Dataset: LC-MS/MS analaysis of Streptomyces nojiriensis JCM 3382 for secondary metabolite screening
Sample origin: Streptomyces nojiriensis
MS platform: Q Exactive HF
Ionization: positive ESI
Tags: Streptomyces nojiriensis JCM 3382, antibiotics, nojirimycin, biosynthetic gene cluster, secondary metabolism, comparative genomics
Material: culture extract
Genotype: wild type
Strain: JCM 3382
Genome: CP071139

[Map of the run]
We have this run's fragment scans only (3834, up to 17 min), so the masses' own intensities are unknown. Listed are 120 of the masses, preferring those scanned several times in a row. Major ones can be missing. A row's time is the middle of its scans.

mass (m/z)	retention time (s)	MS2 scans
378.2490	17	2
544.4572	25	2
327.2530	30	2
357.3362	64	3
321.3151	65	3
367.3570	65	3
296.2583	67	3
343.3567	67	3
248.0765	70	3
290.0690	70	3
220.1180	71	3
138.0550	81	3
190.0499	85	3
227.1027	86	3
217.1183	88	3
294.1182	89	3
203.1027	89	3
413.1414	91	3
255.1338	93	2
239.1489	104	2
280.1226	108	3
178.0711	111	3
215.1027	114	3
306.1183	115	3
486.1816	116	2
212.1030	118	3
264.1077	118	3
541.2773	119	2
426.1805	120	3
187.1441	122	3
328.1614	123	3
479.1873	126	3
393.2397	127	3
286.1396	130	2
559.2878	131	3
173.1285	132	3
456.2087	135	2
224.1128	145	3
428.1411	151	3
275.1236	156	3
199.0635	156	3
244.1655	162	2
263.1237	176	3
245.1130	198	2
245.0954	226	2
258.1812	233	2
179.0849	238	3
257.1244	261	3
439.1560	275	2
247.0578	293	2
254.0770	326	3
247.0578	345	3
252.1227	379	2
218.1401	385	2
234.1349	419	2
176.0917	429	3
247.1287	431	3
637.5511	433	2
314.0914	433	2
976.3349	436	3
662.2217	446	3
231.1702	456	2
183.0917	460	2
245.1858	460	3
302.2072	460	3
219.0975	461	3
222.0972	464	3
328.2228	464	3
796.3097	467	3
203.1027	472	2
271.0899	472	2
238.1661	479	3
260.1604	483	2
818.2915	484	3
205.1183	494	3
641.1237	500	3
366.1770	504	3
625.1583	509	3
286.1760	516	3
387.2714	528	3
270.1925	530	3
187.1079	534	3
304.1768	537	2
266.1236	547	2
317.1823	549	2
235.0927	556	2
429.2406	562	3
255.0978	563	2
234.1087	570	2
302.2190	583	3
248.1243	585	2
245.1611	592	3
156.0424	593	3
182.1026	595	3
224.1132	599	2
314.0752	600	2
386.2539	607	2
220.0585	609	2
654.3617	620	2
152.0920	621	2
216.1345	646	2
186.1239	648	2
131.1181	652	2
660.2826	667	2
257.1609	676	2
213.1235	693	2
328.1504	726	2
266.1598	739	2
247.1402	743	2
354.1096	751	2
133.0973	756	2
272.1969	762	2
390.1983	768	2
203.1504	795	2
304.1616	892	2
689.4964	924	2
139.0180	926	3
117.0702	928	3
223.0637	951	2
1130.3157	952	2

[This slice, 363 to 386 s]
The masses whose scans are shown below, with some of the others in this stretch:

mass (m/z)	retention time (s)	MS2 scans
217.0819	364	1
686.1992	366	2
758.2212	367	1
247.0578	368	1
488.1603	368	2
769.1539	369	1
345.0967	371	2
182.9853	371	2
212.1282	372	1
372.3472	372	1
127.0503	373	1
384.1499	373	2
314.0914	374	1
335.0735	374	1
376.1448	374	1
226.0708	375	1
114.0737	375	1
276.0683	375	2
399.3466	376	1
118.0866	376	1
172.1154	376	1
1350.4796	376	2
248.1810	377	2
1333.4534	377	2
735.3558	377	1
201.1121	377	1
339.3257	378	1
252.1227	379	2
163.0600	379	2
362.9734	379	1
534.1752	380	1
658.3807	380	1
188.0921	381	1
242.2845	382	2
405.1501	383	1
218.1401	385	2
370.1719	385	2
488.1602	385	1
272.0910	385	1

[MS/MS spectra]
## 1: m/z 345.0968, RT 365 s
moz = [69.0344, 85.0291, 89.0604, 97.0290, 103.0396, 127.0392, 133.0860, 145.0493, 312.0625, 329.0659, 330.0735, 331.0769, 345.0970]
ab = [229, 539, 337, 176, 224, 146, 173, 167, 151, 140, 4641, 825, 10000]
Likely Eupatilin, COc1ccc(-c2cc(=O)c3c(O)c(OC)c(O)cc3o2)cc1OC or a close isomer (C18H16O7, [M+H]+). Class: Flavonoids.
Peaks: 345.0970 C18H17O7+ precursor; 330.0735 C17H14O7+•; 103.0396 C4H7O3+; 89.0604 C4H9O2+; 85.0291 C4H5O2+; 69.0344 C4H5O+
Structure candidates for C18H16O7 [M+H]+, most likely first: 24% Eupatilin, COc1ccc(-c2cc(=O)c3c(O)c(OC)c(O)cc3o2)cc1OC; 4% Cirsilineol, COc1cc(-c2cc(=O)c3c(O)c(OC)c(OC)cc3o2)ccc1O; 72% something else

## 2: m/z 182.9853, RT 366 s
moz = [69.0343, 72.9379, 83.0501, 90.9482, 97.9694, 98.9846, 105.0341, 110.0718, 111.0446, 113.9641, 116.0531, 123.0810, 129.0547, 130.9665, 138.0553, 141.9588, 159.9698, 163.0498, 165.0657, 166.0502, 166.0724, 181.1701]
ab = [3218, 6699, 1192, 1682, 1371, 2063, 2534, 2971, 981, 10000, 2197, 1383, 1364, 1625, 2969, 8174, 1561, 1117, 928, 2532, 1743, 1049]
Likely inorganic or metal-containing ion. This scan alone may not settle the call.

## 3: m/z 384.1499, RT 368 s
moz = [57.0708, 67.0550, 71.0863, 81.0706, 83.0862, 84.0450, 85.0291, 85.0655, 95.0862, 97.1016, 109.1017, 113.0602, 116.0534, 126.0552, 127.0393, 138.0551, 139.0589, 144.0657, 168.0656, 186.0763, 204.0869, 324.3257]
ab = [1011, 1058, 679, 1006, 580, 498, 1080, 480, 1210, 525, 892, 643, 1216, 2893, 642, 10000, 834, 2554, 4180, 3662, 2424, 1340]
[M+H]+ of C14H25NO11; a weak lead is Glycan Lacto-N-biose, CC(=O)NC1C(O)OC(CO)C(O)C1OC1OC(CO)C(O)C(O)C1O or something close to it. Class: Organooxygen compounds.
Peaks: 204.0869 C8H14NO5+; 186.0763 C8H12NO4+; 168.0656 C8H10NO3+; 144.0657 C6H10NO3+; 138.0551 C7H8NO2+; 127.0393 C6H7O3+; 126.0552 C6H8NO2+; 113.0602 C6H9O2+; 109.1017 C8H13+; 97.1016 C7H13+; 95.0862 C7H11+; 85.0655 C5H9O+; 85.0291 C4H5O2+; 84.0450 C4H6NO+; 83.0862 C6H11+; 81.0706 C6H9+; 71.0863 C5H11+; 67.0550 C5H7+; 57.0708 C4H9+

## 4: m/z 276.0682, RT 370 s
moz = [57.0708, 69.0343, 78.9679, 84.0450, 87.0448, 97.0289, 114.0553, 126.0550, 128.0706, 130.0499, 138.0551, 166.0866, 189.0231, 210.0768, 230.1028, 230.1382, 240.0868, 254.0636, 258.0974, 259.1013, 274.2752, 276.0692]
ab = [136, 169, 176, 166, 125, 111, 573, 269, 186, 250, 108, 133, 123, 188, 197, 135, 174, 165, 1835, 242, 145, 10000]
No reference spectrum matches. Formula: undetermined. Small ions: 138.0551 C7H8NO2+, 130.0499 C5H8NO3+, 126.0550 C6H8NO2+, 114.0553 C5H8NO2+, 97.0289 C5H5O2+, 84.0450 C4H6NO+.

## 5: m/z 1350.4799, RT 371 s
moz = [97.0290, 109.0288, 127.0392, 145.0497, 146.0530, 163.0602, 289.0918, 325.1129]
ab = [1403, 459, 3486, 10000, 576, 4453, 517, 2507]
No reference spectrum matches. Formula: undetermined. Small ions: 145.0497 C6H9O4+, 127.0392 C6H7O3+, 97.0290 C5H5O2+.

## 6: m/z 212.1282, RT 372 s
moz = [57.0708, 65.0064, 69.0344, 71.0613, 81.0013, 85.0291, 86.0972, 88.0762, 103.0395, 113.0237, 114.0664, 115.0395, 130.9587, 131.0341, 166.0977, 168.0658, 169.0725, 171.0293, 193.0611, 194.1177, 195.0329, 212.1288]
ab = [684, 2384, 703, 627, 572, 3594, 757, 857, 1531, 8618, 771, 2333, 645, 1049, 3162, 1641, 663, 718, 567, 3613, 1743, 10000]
Ion C11H18NO3+, likely [M+H]+ of C11H17NO3; structure open.
Peaks: 212.1288 C11H18NO3+ precursor; 194.1177 C11H16NO2+; 168.0658 C8H10NO3+; 115.0395 C5H7O3+; 113.0237 C5H5O3+; 103.0395 C4H7O3+; 88.0762 C4H10NO+; 86.0972 C5H12N+; 85.0291 C4H5O2+; 69.0344 C4H5O+; 57.0708 C4H9+

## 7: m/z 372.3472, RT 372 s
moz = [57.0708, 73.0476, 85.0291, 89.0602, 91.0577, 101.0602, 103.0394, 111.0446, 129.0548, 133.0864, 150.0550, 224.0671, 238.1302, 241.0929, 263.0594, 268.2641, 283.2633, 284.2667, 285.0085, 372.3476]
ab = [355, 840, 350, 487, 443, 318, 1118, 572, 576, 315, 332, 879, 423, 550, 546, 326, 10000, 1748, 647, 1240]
Tentative composition C22H46NO3+.
Peaks: 372.3476 C22H46NO3+ precursor; 283.2633 C18H35O2+; 129.0548 C6H9O3+; 111.0446 C6H7O2+; 103.0394 C4H7O3+

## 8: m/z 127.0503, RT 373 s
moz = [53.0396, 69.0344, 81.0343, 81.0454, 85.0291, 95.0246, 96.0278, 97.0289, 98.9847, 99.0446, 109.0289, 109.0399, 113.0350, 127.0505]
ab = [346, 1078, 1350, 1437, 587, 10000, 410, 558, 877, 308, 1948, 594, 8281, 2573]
Ion C5H7N2O2+, likely [M+H]+ of C5H6N2O2; structure open.
Peaks: 127.0505 C5H7N2O2+ precursor; 113.0350 C4H5N2O2+; 109.0399 C5H5N2O+; 95.0246 C4H3N2O+; 85.0291 C4H5O2+; 81.0454 C4H5N2+; 69.0344 C4H5O+

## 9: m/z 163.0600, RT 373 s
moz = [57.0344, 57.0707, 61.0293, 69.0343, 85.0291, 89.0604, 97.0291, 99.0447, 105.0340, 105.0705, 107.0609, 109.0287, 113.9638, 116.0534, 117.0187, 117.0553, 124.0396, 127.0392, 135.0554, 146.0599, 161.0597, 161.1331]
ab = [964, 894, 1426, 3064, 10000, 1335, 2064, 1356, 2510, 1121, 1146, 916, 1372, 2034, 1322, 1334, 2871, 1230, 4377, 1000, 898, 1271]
Composition C6H11O5+; not identified further.
Peaks: 127.0392 C6H7O3+; 117.0553 C5H9O3+; 117.0187 C4H5O4+; 109.0287 C6H5O2+; 99.0447 C5H7O2+; 97.0291 C5H5O2+; 89.0604 C4H9O2+; 85.0291 C4H5O2+; 69.0343 C4H5O+; 61.0293 C2H5O2+; 57.0707 C4H9+; 57.0344 C3H5O+

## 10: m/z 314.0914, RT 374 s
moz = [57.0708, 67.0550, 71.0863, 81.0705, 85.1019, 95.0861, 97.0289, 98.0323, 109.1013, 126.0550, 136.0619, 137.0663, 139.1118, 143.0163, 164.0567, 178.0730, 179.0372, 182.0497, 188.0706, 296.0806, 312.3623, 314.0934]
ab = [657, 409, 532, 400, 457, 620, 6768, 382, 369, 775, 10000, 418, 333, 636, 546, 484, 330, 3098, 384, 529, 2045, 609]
Ion C11H16N5O4S+, likely [M+H]+ of C11H15N5O4S; structure open. Class: 5'-deoxyribonucleosides.
Peaks: 314.0934 C11H16N5O4S+ precursor; 182.0497 C6H8N5S+; 178.0730 C7H8N5O+; 164.0567 C6H6N5O+; 143.0163 C6H7O2S+; 136.0619 C5H6N5+; 126.0550 C6H8NO2+; 97.0289 C5H5O2+; 95.0861 C7H11+; 85.1019 C6H13+; 81.0705 C6H9+; 71.0863 C5H11+; 67.0550 C5H7+; 57.0708 C4H9+

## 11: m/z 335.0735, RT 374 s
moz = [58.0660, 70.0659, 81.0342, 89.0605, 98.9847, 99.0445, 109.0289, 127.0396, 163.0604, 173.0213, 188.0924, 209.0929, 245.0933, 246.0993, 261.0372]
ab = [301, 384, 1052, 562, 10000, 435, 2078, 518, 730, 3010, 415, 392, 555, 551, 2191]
Ion C9H20O11P+, likely [M+H]+ of C9H19O11P; structure open. Class: Glycerophospholipids.
Peaks: 261.0372 C6H14O9P+; 173.0213 C3H10O6P+; 163.0604 C6H11O5+; 127.0396 C6H7O3+; 109.0289 C6H5O2+; 99.0445 C5H7O2+; 98.9847 H4O4P+; 89.0605 C4H9O2+; 81.0342 C5H5O+
Structure candidates for C9H19O11P [M+H]+, most likely first: 24% Glycerylphosphoinositol, O=P(O)(OCC(O)CO)OC1C(O)C(O)C(O)C(O)C1O; 4% O=P(O)(OCC(O)CO)OC1OC(CO)C(O)C(O)C1O; 3% O=P(O)(OC(CO)CO)OC1C(O)C(O)C(O)C(O)C1O (in silico); 69% something else

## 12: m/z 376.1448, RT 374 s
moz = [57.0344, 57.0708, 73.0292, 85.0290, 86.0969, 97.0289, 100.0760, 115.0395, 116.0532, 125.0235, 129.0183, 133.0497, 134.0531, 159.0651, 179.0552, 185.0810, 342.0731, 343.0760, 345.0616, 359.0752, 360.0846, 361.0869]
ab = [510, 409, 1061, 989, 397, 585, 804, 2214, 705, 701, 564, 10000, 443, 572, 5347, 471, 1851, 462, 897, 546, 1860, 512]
Likely Lactobionic acid, O=C(O)C(O)C(O)C(OC1OC(CO)C(O)C(O)C1O)C(O)CO or a close isomer (C12H22O12, [M+NH4]+). Class: Fatty Acyls.
Peaks: 185.0810 C9H13O4+; 179.0552 C6H11O6+; 159.0651 C7H11O4+; 133.0497 C5H9O4+; 129.0183 C5H5O4+; 125.0235 C6H5O3+; 115.0395 C5H7O3+; 97.0289 C5H5O2+; 85.0290 C4H5O2+; 73.0292 C3H5O2+; 57.0708 C4H9+; 57.0344 C3H5O+

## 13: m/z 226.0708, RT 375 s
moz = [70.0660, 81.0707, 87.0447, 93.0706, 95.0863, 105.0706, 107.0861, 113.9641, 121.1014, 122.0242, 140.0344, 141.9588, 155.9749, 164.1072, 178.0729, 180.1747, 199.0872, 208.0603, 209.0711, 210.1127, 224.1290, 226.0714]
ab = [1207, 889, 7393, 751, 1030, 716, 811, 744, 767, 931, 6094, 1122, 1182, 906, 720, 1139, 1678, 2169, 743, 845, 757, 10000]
Tentative composition C10H12NO5+.
Peaks: 226.0714 C10H12NO5+ precursor; 208.0603 C10H10NO4+; 140.0344 C6H6NO3+; 122.0242 C6H4NO2+; 107.0861 C8H11+; 105.0706 C8H9+; 95.0863 C7H11+; 93.0706 C7H9+; 87.0447 C4H7O2+; 81.0707 C6H9+; 70.0660 C4H8N+

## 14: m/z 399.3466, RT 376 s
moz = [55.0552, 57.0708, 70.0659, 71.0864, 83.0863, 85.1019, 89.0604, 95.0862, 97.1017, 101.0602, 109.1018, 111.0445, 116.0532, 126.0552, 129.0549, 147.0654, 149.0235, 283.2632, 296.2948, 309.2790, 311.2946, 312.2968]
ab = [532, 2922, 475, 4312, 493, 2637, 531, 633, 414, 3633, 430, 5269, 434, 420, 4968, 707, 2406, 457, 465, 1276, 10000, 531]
Ion C24H47O4+, likely [M+H]+ of C24H46O4; structure open. Class: Fatty Acyls.
Peaks: 311.2946 C20H39O2+; 309.2790 C20H37O2+; 283.2632 C18H35O2+; 147.0654 C6H11O4+; 129.0549 C6H9O3+; 111.0445 C6H7O2+; 109.1018 C8H13+; 101.0602 C5H9O2+; 97.1017 C7H13+; 95.0862 C7H11+; 85.1019 C6H13+; 83.0863 C6H11+; 71.0864 C5H11+; 57.0708 C4H9+; 55.0552 C4H7+
Structure candidates for C24H46O4 [M+H]+, most likely first: 5% 6-(16-methylheptadecoxy)-6-oxohexanoic acid, CC(C)CCCCCCCCCCCCCCCOC(=O)CCCCC(=O)O; 4% bis(7-methyloctyl) hexanedioate, CC(C)CCCCCCOC(=O)CCCCC(=O)OCCCCCCC(C)C; 4% 6-octadecoxy-6-oxohexanoic acid, CCCCCCCCCCCCCCCCCCOC(=O)CCCCC(=O)O; 87% something else

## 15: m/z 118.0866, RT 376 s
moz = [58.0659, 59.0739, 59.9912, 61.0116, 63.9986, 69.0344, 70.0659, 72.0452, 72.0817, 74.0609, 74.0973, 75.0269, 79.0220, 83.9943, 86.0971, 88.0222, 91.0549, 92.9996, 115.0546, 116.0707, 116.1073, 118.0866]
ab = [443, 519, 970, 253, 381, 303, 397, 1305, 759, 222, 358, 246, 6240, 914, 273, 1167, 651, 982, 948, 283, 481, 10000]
Tentative composition C5H12NO2+.

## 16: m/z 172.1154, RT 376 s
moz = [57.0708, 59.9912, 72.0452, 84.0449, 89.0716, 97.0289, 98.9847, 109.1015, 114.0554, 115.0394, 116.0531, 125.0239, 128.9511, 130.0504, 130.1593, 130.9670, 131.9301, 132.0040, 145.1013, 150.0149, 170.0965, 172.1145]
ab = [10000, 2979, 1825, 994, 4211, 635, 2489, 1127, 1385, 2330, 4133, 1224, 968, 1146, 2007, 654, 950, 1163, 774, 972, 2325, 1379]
Ion C9H18NS+, likely [M+H]+ of C9H17NS; structure open.

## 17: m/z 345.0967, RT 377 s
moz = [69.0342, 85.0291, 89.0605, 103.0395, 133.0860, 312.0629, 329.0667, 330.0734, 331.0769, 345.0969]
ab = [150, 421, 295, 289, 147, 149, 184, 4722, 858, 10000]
Likely Eupatilin, COc1ccc(-c2cc(=O)c3c(O)c(OC)c(O)cc3o2)cc1OC or a close isomer (C18H16O7, [M+H]+). Class: Flavonoids.
Peaks: 345.0969 C18H17O7+ precursor; 330.0734 C17H14O7+•; 103.0395 C4H7O3+; 89.0605 C4H9O2+; 85.0291 C4H5O2+
Structure candidates for C18H16O7 [M+H]+, most likely first: 24% Eupatilin, COc1ccc(-c2cc(=O)c3c(O)c(OC)c(O)cc3o2)cc1OC; 4% Cirsilineol, COc1cc(-c2cc(=O)c3c(O)c(OC)c(OC)cc3o2)ccc1O; 72% something else

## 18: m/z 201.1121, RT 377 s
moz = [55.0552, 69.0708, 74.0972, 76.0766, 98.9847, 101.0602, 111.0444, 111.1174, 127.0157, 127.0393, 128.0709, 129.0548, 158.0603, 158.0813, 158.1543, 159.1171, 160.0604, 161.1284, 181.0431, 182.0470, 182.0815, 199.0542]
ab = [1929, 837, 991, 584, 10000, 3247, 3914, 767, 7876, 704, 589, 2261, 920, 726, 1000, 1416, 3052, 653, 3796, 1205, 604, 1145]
Tentative composition C10H17O4+. Much of the strong signal is not assigned to this ion.

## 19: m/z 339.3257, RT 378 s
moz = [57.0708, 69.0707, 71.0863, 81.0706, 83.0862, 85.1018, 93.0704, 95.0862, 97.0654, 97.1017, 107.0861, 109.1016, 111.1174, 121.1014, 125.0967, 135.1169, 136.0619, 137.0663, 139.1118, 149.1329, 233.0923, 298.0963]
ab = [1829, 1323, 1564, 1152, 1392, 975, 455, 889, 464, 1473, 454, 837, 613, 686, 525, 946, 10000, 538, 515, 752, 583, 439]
Composition C22H43O2+; not identified further. Much of the strong signal is not assigned to this ion.

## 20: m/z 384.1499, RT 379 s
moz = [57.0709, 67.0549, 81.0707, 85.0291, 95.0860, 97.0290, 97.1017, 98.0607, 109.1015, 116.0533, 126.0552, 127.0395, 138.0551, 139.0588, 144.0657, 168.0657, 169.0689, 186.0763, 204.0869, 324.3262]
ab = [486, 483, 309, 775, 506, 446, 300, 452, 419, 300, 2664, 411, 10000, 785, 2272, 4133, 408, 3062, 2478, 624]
[M+H]+ of C14H25NO11: Gal.beta.1-4GlcNAc, CC(=O)NC1C(O)OC(CO)C(OC2OC(CO)C(O)C(O)C2O)C1O, or an isomer much like it. Class: Organooxygen compounds.
Peaks: 204.0869 C8H14NO5+; 186.0763 C8H12NO4+; 168.0657 C8H10NO3+; 144.0657 C6H10NO3+; 138.0551 C7H8NO2+; 127.0395 C6H7O3+; 126.0552 C6H8NO2+; 109.1015 C8H13+; 98.0607 C5H8NO+; 97.0290 C5H5O2+; 95.0860 C7H11+; 85.0291 C4H5O2+; 67.0549 C5H7+; 57.0709 C4H9+
Structure candidates for C14H25NO11 [M+H]+, most likely first: 13% Gal.beta.1-4GlcNAc, CC(=O)NC1C(O)OC(CO)C(OC2OC(CO)C(O)C(O)C2O)C1O; 13% Glycan Lacto-N-biose, CC(=O)NC1C(O)OC(CO)C(O)C1OC1OC(CO)C(O)C(O)C1O; 7% beta-Galp-(1->6)-GlcNAcp, CC(=O)NC1C(O)OC(COC2OC(CO)C(O)C(O)C2O)C(O)C1O; 3% beta-GalpNAc-(1->2)-Galp, CC(=O)NC1C(OC2C(O)OC(CO)C(O)C2O)OC(CO)C(O)C1O; 64% something else

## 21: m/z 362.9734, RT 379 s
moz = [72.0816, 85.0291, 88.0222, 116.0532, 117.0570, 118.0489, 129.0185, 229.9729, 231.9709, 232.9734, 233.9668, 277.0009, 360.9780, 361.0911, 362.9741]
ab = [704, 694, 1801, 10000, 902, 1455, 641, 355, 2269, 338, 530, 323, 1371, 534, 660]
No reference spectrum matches. Formula: undetermined. Small ions: 129.0185 C5H5O4+, 85.0291 C4H5O2+.

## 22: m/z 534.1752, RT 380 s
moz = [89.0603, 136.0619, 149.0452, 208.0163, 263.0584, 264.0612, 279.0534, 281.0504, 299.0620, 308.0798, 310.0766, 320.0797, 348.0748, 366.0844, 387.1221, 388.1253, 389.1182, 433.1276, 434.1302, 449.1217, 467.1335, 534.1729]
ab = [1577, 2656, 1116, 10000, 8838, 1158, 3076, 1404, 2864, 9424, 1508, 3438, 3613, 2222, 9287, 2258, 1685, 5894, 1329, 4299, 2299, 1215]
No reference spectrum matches. Formula: undetermined. Small ions: 149.0452 C5H9O5+, 136.0619 C5H6N5+, 89.0603 C4H9O2+.

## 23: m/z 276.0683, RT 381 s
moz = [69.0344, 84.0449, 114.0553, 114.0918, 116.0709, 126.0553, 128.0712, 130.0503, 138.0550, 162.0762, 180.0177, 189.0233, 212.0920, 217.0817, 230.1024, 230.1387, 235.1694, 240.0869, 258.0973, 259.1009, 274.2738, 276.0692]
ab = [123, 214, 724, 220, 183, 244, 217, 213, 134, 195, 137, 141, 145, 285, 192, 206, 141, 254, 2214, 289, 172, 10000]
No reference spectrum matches. Formula: undetermined. Small ions: 162.0762 C6H12NO4+, 138.0550 C7H8NO2+, 130.0503 C5H8NO3+, 126.0553 C6H8NO2+, 116.0709 C5H10NO2+, 114.0553 C5H8NO2+, 84.0449 C4H6NO+.

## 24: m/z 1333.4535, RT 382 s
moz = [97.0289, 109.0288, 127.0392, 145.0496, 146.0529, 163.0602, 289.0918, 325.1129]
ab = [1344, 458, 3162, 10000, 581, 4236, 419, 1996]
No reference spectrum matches. Formula: undetermined. Small ions: 145.0496 C6H9O4+, 127.0392 C6H7O3+, 97.0289 C5H5O2+.

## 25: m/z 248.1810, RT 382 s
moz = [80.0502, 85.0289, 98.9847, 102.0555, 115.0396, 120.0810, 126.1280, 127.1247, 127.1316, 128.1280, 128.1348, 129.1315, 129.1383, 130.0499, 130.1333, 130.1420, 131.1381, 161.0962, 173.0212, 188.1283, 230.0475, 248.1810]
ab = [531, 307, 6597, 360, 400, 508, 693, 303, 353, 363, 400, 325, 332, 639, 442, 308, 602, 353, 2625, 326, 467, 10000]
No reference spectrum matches. Formula: undetermined. Small ions: 126.1280 C8H16N+.

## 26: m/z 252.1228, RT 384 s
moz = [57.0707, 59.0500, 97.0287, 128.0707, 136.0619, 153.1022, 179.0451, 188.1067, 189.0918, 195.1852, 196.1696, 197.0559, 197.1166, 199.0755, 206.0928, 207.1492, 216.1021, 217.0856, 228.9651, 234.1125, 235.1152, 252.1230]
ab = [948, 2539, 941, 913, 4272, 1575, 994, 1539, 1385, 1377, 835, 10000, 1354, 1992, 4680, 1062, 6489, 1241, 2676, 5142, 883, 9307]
Tentative composition C13H18NO4+. This spectrum alone may not be enough to confirm it.

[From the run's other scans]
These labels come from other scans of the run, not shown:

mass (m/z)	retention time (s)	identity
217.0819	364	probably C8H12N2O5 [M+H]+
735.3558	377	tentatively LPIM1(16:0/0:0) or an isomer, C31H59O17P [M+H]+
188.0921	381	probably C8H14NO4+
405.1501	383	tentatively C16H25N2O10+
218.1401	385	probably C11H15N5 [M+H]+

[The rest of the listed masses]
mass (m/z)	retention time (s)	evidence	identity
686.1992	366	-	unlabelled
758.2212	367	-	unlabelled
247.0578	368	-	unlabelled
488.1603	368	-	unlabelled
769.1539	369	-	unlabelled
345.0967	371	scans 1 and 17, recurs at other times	likely Eupatilin or an isomer, C18H16O7 [M+H]+ (perhaps background, or a peak's tail)
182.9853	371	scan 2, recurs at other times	probably an inorganic or metal-containing ion (perhaps background, or a peak's tail)
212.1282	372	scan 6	probably C11H17NO3 [M+H]+
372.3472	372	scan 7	tentatively C22H46NO3+
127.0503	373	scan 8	probably C5H6N2O2 [M+H]+
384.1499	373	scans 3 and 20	Gal.beta.1-4GlcNAc or an isomer, C14H25NO11 [M+H]+
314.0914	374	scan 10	probably C11H15N5O4S [M+H]+
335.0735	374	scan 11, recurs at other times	probably C9H19O11P [M+H]+ (perhaps background, or a peak's tail)
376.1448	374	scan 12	likely Lactobionic acid or an isomer, C12H22O12 [M+NH4]+
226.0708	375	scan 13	tentatively C10H12NO5+
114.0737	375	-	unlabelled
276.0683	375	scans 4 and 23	unlabelled
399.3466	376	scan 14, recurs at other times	probably C24H46O4 [M+H]+ (perhaps background, or a peak's tail)
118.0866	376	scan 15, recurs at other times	tentatively C5H12NO2+ (perhaps background, or a peak's tail)
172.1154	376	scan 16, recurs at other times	probably C9H17NS [M+H]+ (perhaps background, or a peak's tail)
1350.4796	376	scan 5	unlabelled
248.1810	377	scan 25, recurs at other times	unlabelled (perhaps background, or a peak's tail)
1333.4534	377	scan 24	unlabelled
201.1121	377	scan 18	tentatively C10H17O4+ (the spectrum may be mixed)
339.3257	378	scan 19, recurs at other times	probably C22H43O2+ (the spectrum may be mixed) (perhaps background, or a peak's tail)
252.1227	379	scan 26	tentatively C13H18NO4+
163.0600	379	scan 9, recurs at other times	C6H11O5+ (perhaps background, or a peak's tail)
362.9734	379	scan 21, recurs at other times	unlabelled (perhaps background, or a peak's tail)
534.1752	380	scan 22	unlabelled
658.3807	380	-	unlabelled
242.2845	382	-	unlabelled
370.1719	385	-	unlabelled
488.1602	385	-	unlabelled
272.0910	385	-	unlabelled